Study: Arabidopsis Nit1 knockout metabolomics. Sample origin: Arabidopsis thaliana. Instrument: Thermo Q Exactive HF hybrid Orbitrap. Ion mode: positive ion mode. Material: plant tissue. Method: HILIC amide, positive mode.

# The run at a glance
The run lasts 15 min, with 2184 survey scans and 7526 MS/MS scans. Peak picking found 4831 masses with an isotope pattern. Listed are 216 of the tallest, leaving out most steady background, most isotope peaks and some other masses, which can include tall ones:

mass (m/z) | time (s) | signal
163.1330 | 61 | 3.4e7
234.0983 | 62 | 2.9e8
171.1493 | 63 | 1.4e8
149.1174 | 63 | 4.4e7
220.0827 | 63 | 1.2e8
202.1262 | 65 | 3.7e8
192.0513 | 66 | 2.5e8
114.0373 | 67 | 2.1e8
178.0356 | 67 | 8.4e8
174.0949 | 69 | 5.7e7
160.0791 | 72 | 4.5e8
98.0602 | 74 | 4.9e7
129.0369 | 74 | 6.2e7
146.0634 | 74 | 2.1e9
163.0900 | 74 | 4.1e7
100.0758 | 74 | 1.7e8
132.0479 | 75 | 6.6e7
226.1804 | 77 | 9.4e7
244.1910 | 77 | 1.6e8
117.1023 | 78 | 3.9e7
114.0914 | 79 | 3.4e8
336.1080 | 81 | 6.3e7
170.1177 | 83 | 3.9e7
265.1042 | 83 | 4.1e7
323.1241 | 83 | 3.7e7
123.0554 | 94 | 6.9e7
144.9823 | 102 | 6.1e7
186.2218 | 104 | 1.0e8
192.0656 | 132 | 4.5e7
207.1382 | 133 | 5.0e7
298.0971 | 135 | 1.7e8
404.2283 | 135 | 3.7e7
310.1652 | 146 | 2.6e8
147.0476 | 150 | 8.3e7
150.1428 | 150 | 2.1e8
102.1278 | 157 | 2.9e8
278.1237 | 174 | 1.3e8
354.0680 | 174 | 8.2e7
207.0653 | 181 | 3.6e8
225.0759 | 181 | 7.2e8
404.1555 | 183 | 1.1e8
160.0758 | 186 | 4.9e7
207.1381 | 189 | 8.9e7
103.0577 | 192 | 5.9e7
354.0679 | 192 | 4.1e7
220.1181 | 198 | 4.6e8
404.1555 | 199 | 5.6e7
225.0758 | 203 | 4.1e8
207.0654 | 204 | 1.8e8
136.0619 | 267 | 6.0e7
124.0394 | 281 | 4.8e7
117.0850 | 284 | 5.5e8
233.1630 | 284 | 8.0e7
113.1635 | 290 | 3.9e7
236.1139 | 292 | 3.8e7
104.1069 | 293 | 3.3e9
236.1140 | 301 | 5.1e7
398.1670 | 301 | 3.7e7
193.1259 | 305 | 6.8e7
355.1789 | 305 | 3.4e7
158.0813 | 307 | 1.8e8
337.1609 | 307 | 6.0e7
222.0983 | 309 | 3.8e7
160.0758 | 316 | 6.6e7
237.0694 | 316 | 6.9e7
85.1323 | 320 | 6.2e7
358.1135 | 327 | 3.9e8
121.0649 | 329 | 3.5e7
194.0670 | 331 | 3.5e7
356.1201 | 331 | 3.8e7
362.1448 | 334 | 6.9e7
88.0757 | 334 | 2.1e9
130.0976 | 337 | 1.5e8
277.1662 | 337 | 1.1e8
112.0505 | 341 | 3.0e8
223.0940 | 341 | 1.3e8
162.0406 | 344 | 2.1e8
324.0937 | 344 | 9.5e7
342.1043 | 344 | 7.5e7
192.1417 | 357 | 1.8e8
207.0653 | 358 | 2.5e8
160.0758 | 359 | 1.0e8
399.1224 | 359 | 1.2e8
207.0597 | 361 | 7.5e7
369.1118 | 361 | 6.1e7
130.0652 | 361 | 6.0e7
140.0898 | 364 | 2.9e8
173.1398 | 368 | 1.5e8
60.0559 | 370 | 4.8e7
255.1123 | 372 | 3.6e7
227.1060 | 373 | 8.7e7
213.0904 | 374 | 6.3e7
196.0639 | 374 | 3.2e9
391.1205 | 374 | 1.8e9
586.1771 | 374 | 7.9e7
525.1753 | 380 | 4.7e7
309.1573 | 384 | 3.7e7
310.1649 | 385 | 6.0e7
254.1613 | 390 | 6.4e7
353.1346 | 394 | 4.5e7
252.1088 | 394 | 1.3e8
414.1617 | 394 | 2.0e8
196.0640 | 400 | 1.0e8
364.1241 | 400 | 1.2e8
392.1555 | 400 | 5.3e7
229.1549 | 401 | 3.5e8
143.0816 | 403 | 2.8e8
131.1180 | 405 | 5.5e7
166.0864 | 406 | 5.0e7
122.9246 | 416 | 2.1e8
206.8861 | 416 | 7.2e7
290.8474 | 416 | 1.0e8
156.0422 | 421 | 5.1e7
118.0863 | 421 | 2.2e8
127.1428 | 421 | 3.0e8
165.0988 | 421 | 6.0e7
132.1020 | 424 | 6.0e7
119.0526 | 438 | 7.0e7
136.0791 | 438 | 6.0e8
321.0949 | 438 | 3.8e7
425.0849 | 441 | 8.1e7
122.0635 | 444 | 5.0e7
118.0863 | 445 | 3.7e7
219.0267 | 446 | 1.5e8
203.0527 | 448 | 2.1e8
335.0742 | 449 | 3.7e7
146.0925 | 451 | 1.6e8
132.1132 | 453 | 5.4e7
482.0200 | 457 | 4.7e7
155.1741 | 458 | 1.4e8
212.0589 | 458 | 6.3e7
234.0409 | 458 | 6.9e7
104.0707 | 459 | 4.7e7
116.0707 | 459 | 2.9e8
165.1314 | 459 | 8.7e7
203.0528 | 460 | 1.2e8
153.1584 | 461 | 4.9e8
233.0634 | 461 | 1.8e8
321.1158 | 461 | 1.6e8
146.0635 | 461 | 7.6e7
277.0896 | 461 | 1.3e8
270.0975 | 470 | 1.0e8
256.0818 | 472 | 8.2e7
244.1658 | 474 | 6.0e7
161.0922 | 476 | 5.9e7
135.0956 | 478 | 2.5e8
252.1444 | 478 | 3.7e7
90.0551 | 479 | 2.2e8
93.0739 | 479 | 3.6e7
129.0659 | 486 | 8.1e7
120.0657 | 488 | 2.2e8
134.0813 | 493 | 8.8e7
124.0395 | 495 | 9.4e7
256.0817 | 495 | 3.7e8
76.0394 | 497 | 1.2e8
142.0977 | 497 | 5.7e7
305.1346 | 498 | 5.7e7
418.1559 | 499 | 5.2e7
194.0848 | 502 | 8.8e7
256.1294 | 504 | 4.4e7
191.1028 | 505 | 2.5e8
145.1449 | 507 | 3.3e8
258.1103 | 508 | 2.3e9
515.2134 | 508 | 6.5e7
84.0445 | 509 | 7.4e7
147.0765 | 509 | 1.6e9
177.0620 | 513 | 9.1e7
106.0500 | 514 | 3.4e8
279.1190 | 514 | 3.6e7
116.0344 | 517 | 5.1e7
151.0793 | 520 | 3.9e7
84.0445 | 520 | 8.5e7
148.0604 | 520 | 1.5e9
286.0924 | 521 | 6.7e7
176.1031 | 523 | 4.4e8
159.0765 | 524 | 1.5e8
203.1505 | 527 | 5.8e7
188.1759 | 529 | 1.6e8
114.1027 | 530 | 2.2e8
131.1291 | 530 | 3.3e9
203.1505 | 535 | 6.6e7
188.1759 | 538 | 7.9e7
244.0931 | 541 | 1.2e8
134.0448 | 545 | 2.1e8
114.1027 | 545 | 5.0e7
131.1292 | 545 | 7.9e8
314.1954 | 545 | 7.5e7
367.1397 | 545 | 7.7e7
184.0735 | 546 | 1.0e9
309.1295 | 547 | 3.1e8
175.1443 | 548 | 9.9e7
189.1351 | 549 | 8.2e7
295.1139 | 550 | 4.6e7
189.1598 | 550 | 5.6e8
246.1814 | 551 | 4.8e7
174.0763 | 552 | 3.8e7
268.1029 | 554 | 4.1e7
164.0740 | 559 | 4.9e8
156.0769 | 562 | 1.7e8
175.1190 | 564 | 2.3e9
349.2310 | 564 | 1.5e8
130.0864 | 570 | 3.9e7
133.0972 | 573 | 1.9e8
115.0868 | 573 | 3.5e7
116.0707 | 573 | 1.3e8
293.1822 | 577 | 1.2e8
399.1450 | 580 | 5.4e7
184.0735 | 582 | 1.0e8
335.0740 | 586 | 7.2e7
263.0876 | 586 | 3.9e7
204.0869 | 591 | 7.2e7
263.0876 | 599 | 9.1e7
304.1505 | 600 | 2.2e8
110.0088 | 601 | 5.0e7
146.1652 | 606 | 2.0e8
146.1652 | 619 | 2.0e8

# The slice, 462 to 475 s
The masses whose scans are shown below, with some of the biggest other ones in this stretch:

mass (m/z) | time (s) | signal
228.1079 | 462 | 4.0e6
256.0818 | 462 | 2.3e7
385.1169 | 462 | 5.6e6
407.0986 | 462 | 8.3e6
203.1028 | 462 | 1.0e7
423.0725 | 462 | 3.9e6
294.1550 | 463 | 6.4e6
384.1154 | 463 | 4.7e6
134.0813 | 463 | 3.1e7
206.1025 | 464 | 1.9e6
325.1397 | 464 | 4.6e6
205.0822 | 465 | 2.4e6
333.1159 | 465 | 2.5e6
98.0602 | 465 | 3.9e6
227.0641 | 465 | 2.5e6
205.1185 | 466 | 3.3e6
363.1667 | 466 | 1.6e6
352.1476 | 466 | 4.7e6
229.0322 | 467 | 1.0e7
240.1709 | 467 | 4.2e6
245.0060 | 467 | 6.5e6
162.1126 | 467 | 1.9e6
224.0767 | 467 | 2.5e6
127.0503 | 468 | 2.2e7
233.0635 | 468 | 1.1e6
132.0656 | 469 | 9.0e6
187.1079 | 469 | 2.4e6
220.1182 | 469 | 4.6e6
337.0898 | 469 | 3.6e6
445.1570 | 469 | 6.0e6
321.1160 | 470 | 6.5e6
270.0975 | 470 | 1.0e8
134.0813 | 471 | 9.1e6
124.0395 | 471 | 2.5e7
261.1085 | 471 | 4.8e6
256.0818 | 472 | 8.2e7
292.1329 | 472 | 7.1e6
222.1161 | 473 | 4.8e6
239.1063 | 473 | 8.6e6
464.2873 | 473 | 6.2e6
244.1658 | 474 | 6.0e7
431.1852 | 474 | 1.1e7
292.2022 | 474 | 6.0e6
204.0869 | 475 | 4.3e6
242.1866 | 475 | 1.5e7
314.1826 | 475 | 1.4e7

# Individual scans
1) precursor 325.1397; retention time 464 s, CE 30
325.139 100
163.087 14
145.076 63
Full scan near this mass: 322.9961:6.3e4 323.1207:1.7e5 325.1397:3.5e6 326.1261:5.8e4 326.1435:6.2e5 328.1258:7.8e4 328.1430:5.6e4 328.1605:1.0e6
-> Ion C15H21N2O6+, likely [M+H]+ of C15H20N2O6; structure open. (p = 0.98).
Annotated peaks: 325.139 precursor; 163.087 C9H11N2O+; 145.076 C9H9N2+

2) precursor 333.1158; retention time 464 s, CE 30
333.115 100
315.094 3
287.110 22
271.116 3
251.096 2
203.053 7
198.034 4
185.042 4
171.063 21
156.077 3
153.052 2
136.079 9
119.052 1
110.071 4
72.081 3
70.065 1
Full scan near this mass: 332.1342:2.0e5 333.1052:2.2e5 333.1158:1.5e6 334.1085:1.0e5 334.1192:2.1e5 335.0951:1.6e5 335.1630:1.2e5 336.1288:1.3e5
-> Ion C12H22NaO9+, likely [M+Na]+ of C12H22O9; structure open. (p = 0.99).
Annotated peaks: 333.115 precursor; 287.110 C11H20NaO7+ (loss of CH2O2); 271.116 C11H20NaO6+ (loss of CH2O3); 203.053 C6H12NaO6+; 185.042 C6H10NaO5+; 171.063 C6H12NaO4+; 153.052 C6H10NaO3+

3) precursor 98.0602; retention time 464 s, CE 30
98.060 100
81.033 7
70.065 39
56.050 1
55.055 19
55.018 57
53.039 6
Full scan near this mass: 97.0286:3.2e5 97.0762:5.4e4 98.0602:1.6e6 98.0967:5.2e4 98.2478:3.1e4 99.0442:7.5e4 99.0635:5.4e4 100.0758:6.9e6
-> Ion formula C5H8NO+; adduct and structure open. May be an in-source fragment. (p = 1.00).
Annotated peaks: 98.060 precursor; 81.033 C5H5O+ (loss of NH3); 70.065 C4H8N+ (loss of CO); 55.055 C4H7+ (loss of HNCO); 55.018 C3H3O+ (loss of C2H5N); 53.039 C4H5+ (loss of CH3NO)

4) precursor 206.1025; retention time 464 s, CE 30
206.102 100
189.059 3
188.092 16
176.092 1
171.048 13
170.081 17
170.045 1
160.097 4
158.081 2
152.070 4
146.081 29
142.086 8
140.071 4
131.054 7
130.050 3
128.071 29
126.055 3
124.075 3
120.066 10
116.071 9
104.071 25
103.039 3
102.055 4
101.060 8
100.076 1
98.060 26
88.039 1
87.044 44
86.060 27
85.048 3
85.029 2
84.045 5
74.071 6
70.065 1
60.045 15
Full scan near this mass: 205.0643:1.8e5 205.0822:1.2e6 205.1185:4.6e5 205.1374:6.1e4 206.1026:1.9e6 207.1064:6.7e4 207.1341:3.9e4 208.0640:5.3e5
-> Ion C8H16NO5+, likely [M+H]+ of C8H15NO5; structure open. (p = 0.79). Likely class: Carboxylic acids and derivatives.
Annotated peaks: 206.102 precursor; 188.092 C8H14NO4+ (loss of H2O); 170.081 C8H12NO3+ (loss of 2 H2O); 160.097 C7H14NO3+ (loss of CH2O2); 152.070 C8H10NO2+ (loss of 3 H2O); 146.081 C6H12NO3+ (loss of C2H4O2); 142.086 C7H12NO2+ (loss of CH2O2 + H2O); 140.071 C7H10NO2+; 130.050 C5H8NO3+ (loss of C3H8O2); 128.071 C6H10NO2+ (loss of C2H6O3); 126.055 C6H8NO2+; 124.075 C7H10NO+; 120.066 C4H10NO3+ (loss of C4H6O2); 116.071 C5H10NO2+ (loss of C3H6O3); 104.071 C4H10NO2+; 103.039 C4H7O3+; 102.055 C4H8NO2+; 101.060 C5H9O2+; 98.060 C5H8NO+; 87.044 C4H7O2+; 86.060 C4H8NO+; 84.045 C4H6NO+; 60.045 C2H6NO+

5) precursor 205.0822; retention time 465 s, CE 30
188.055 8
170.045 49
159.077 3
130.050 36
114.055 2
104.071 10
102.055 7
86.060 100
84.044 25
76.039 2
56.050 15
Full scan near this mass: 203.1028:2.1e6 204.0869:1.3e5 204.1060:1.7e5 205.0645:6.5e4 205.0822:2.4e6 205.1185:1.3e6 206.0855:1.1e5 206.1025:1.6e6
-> Ion C7H13N2O5+, likely [M+H]+ of C7H12N2O5; structure open. (p = 0.91).
Possible structures for C7H12N2O5 [M+H]+ (probability): glycyl-glutamate, NCC(=O)NC(CCC(=O)O)C(=O)O 10%; none of these 90%
Annotated peaks: 188.055 C7H10NO5+ (loss of NH3); 170.045 C7H8NO4+ (loss of H2O + NH3); 130.050 C5H8NO3+ (loss of C2H5NO2); 104.071 C4H10NO2+; 102.055 C4H8NO2+; 86.060 C4H8NO+; 84.044 C4H6NO+; 56.050 C3H6N+

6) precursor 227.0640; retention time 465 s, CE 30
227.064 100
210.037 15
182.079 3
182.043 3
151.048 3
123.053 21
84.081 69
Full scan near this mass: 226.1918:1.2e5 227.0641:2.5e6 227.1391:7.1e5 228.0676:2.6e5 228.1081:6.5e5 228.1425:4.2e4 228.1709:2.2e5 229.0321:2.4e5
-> Ion C7H12N2NaO5+, likely [M+Na]+ of C7H12N2O5; structure open. (p = 1.00). Likely class: Carboxylic acids and derivatives.
Possible structures for C7H12N2O5 [M+Na]+ (probability): 5-amino-2-[(2-hydroxyacetyl)amino]-5-oxopentanoic acid, NC(=O)CCC(NC(=O)CO)C(=O)O (in silico) 19%; none of these 81%
Annotated peaks: 227.064 precursor; 210.037 C7H9NNaO5+ (loss of NH3); 151.048 C5H8N2NaO2+ (loss of C2H4O3); 123.053 C4H8N2NaO+; 84.081 C5H10N+

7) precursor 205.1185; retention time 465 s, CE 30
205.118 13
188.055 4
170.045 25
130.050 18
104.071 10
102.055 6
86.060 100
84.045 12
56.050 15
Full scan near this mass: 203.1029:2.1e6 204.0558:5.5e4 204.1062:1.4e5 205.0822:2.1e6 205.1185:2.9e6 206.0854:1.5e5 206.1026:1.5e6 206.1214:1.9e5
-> Ion C8H17N2O4+, likely [M+H]+ of C8H16N2O4; structure open. (p = 0.88).
Annotated peaks: 205.118 precursor; 130.050 C5H8NO3+ (loss of C3H9NO); 104.071 C4H10NO2+; 102.055 C4H8NO2+; 86.060 C4H8NO+; 84.045 C4H6NO+; 56.050 C3H6N+

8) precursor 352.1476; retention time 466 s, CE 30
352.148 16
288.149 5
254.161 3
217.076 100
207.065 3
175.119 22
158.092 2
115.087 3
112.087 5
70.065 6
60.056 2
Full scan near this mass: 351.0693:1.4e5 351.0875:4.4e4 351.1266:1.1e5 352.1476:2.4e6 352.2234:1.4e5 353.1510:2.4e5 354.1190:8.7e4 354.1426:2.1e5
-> Low-mass fragments fit 112.087 C5H10N3+, 70.065 C4H8N+. No formula scored well. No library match.

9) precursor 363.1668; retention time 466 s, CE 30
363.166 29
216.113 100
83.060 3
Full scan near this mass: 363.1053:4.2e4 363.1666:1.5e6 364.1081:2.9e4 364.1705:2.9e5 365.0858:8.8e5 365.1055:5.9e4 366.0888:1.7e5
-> Ion C17H23N4O5+, likely [M+H]+ of C17H22N4O5; structure open. (p = 0.81).
Annotated peaks: 363.166 precursor; 216.113 C12H14N3O+

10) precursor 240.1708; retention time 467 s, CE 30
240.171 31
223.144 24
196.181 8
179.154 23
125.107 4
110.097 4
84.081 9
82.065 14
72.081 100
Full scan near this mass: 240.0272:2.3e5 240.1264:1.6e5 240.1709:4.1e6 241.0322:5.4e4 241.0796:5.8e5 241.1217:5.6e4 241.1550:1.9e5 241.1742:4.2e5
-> Ion C12H22N3O2+, likely [M+H]+ of C12H21N3O2; structure open. (p = 0.99).
Possible structures for C12H21N3O2 [M+H]+ (probability): NCCCCNCCCn1cccc1C(=O)O (in silico) 14%; none of these 86%
Annotated peaks: 240.171 precursor; 223.144 C12H19N2O2+ (loss of NH3); 196.181 C11H22N3+ (loss of CO2); 179.154 C11H19N2+ (loss of CH3NO2); 84.081 C5H10N+; 82.065 C5H8N+; 72.081 C4H10N+

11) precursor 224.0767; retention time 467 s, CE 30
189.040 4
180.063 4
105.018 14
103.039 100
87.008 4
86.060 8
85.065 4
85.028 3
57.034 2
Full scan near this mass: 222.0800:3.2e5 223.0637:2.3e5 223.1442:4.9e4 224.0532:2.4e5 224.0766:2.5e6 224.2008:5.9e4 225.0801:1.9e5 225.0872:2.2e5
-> Ion C7H14NO7+, likely [M+NH4]+ of C7H10O7; structure open. (p = 0.97).
Annotated peaks: 105.018 C3H5O4+; 103.039 C4H7O3+

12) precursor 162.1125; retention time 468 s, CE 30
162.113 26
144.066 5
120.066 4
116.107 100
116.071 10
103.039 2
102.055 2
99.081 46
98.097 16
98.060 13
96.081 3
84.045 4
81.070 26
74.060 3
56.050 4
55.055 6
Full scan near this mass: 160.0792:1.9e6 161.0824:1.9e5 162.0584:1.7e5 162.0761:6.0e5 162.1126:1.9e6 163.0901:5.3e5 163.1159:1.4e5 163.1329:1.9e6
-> Ion formula C7H16NO3+; adduct and structure open. (p = 1.00).
Annotated peaks: 162.113 precursor; 120.066 C4H10NO3+ (loss of C3H6); 116.107 C6H14NO+ (loss of CH2O2); 116.071 C5H10NO2+ (loss of C2H6O); 99.081 C6H11O+ (loss of CH5NO2); 98.097 C6H12N+ (loss of CH2O2 + H2O); 98.060 C5H8NO+; 81.070 C6H9+; 56.050 C3H6N+; 55.055 C4H7+

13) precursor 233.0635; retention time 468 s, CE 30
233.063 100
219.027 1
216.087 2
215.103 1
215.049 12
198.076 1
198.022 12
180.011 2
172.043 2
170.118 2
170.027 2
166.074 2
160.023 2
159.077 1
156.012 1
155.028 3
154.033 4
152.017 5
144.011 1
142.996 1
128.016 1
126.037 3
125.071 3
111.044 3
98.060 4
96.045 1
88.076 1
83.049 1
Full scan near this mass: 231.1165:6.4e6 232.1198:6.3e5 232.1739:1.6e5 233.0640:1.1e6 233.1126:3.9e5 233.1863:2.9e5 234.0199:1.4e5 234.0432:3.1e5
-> Ion formula C7H14NaO7+; adduct and structure open. Another ion of the same compound would help confirm this.

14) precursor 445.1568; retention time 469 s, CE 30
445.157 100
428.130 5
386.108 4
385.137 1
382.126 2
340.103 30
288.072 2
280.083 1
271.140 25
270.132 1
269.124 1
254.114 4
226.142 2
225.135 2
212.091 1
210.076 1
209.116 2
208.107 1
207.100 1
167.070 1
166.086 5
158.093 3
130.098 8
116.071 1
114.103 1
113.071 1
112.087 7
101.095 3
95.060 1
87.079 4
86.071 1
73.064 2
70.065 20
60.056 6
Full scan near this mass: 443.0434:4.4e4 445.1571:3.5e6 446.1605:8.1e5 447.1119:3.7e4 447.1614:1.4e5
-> Best ion formula, uncertain: C17H25N4O10+. (p = 0.81). Likely class: Carboxylic acids and derivatives.
Annotated peaks: 445.157 precursor; 428.130 C17H22N3O10+ (loss of NH3); 386.108 C16H20NO10+ (loss of CH5N3); 340.103 C15H18NO8+; 288.072 C11H14NO8+; 271.140 C11H19N4O4+; 254.114 C11H16N3O4+; 225.135 C10H17N4O2+; 166.086 C9H12NO2+; 158.093 C6H12N3O2+; 130.098 C5H12N3O+; 113.071 C5H9N2O+; 112.087 C5H10N3+; 70.065 C4H8N+

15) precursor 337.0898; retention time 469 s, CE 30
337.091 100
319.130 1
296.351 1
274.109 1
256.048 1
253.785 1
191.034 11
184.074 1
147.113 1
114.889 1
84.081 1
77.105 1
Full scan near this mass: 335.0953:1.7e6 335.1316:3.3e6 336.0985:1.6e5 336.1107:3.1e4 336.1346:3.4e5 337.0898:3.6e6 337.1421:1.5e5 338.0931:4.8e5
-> Ion formula C11H22KO9+; adduct and structure open. Another ion of the same compound would help confirm this.

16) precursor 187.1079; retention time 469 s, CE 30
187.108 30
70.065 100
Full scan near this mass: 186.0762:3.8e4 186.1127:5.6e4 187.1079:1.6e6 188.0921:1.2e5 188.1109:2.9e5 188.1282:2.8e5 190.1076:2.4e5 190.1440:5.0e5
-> Ion C8H15N2O3+, likely [M+H]+ of C8H14N2O3; structure open. (p = 0.98).
Possible structures for C8H14N2O3 [M+H]+ (probability): H-pro-ala-oh, CC(NC(=O)C1CCCN1)C(=O)O 48%; none of these 52%
Annotated peaks: 187.108 precursor; 70.065 C4H8N+

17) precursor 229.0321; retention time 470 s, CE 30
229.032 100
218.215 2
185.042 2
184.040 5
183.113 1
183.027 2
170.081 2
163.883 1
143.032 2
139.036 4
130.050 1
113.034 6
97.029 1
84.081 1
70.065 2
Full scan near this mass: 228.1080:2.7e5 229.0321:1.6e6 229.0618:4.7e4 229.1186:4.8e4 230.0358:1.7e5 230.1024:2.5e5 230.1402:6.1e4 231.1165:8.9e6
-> Appears at about the same time as scan 11, and the two masses fit one molecule, C7H10O7, as [M+NH4]+ there and [M+Na]+ here. Without that clue: Neutral losses: CH2O2 to 183.027, C3H2O3 to 143.032. Low-mass fragments fit 113.034 C4H5N2O2+, 97.029 C5H5O2+. No formula scored well. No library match.

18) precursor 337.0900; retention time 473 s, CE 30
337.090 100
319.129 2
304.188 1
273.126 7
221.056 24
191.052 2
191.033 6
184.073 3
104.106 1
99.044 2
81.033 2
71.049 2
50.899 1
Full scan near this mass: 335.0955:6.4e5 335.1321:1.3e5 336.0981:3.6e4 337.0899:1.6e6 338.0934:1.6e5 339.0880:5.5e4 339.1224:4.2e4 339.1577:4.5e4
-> Neutral losses: C6H10O4 to 191.033. Low-mass fragments fit 99.044 C5H7O2+, 81.033 C5H5O+, 71.049 C4H7O+. No formula scored well. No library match.

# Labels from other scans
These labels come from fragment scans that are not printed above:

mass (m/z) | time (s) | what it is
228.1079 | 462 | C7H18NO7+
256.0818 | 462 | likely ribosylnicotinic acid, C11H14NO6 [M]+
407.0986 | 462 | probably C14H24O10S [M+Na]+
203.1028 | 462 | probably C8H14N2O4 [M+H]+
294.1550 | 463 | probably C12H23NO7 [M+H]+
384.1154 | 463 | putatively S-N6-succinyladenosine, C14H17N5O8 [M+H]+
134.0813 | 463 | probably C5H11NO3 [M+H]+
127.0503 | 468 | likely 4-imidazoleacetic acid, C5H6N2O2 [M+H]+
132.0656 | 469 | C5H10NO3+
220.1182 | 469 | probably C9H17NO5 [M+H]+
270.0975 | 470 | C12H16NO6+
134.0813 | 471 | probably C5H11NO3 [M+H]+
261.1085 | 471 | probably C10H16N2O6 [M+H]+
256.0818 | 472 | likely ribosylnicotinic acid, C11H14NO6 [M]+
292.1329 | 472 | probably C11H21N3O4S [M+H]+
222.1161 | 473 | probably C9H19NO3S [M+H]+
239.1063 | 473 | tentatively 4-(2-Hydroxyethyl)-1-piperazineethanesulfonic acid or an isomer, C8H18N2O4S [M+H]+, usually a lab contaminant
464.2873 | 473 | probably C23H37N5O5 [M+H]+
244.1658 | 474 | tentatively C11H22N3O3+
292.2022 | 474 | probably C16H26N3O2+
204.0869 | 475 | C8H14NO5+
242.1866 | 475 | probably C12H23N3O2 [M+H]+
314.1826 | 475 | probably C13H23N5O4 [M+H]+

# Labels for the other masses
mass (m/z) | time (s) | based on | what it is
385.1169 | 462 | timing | probably [M+H]+ of the molecule that gives 407.0986 (C14H24O10S)
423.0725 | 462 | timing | probably [M+K]+ of the molecule that gives 407.0986 (C14H24O10S)
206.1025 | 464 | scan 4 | probably C8H15NO5 [M+H]+
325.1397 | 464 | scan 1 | probably C15H20N2O6 [M+H]+
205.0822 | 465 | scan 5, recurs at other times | probably C7H12N2O5 [M+H]+ (perhaps background, or a peak's tail)
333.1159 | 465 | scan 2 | probably C12H22O9 [M+Na]+
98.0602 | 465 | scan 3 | C5H8NO+
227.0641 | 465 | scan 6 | probably C7H12N2O5 [M+Na]+
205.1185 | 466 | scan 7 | probably C8H16N2O4 [M+H]+
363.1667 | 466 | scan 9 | probably C17H22N4O5 [M+H]+
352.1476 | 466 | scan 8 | not assigned
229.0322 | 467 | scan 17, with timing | probably [M+Na]+ of the molecule that gives 224.0767 (C7H10O7)
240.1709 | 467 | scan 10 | probably C12H21N3O2 [M+H]+
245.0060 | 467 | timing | probably [M+K]+ of the molecule that gives 224.0767 (C7H10O7)
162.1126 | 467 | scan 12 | C7H16NO3+
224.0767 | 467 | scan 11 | probably C7H10O7 [M+NH4]+
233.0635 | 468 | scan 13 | probably C7H14NaO7+
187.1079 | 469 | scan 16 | probably C8H14N2O3 [M+H]+
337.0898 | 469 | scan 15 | probably C11H22KO9+
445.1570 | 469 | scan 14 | tentatively C17H25N4O10+
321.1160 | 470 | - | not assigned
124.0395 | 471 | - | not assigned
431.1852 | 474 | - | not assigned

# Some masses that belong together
- At 462 s, 3 masses probably come from one molecule, C14H24O10S: 407.0986 [M+Na]+, 385.1169 [M+H]+ and 423.0725 [M+K]+.
- At 467 s, 3 masses probably come from one molecule, C7H10O7: 224.0767 [M+NH4]+, 229.0322 [M+Na]+ and 245.0060 [M+K]+.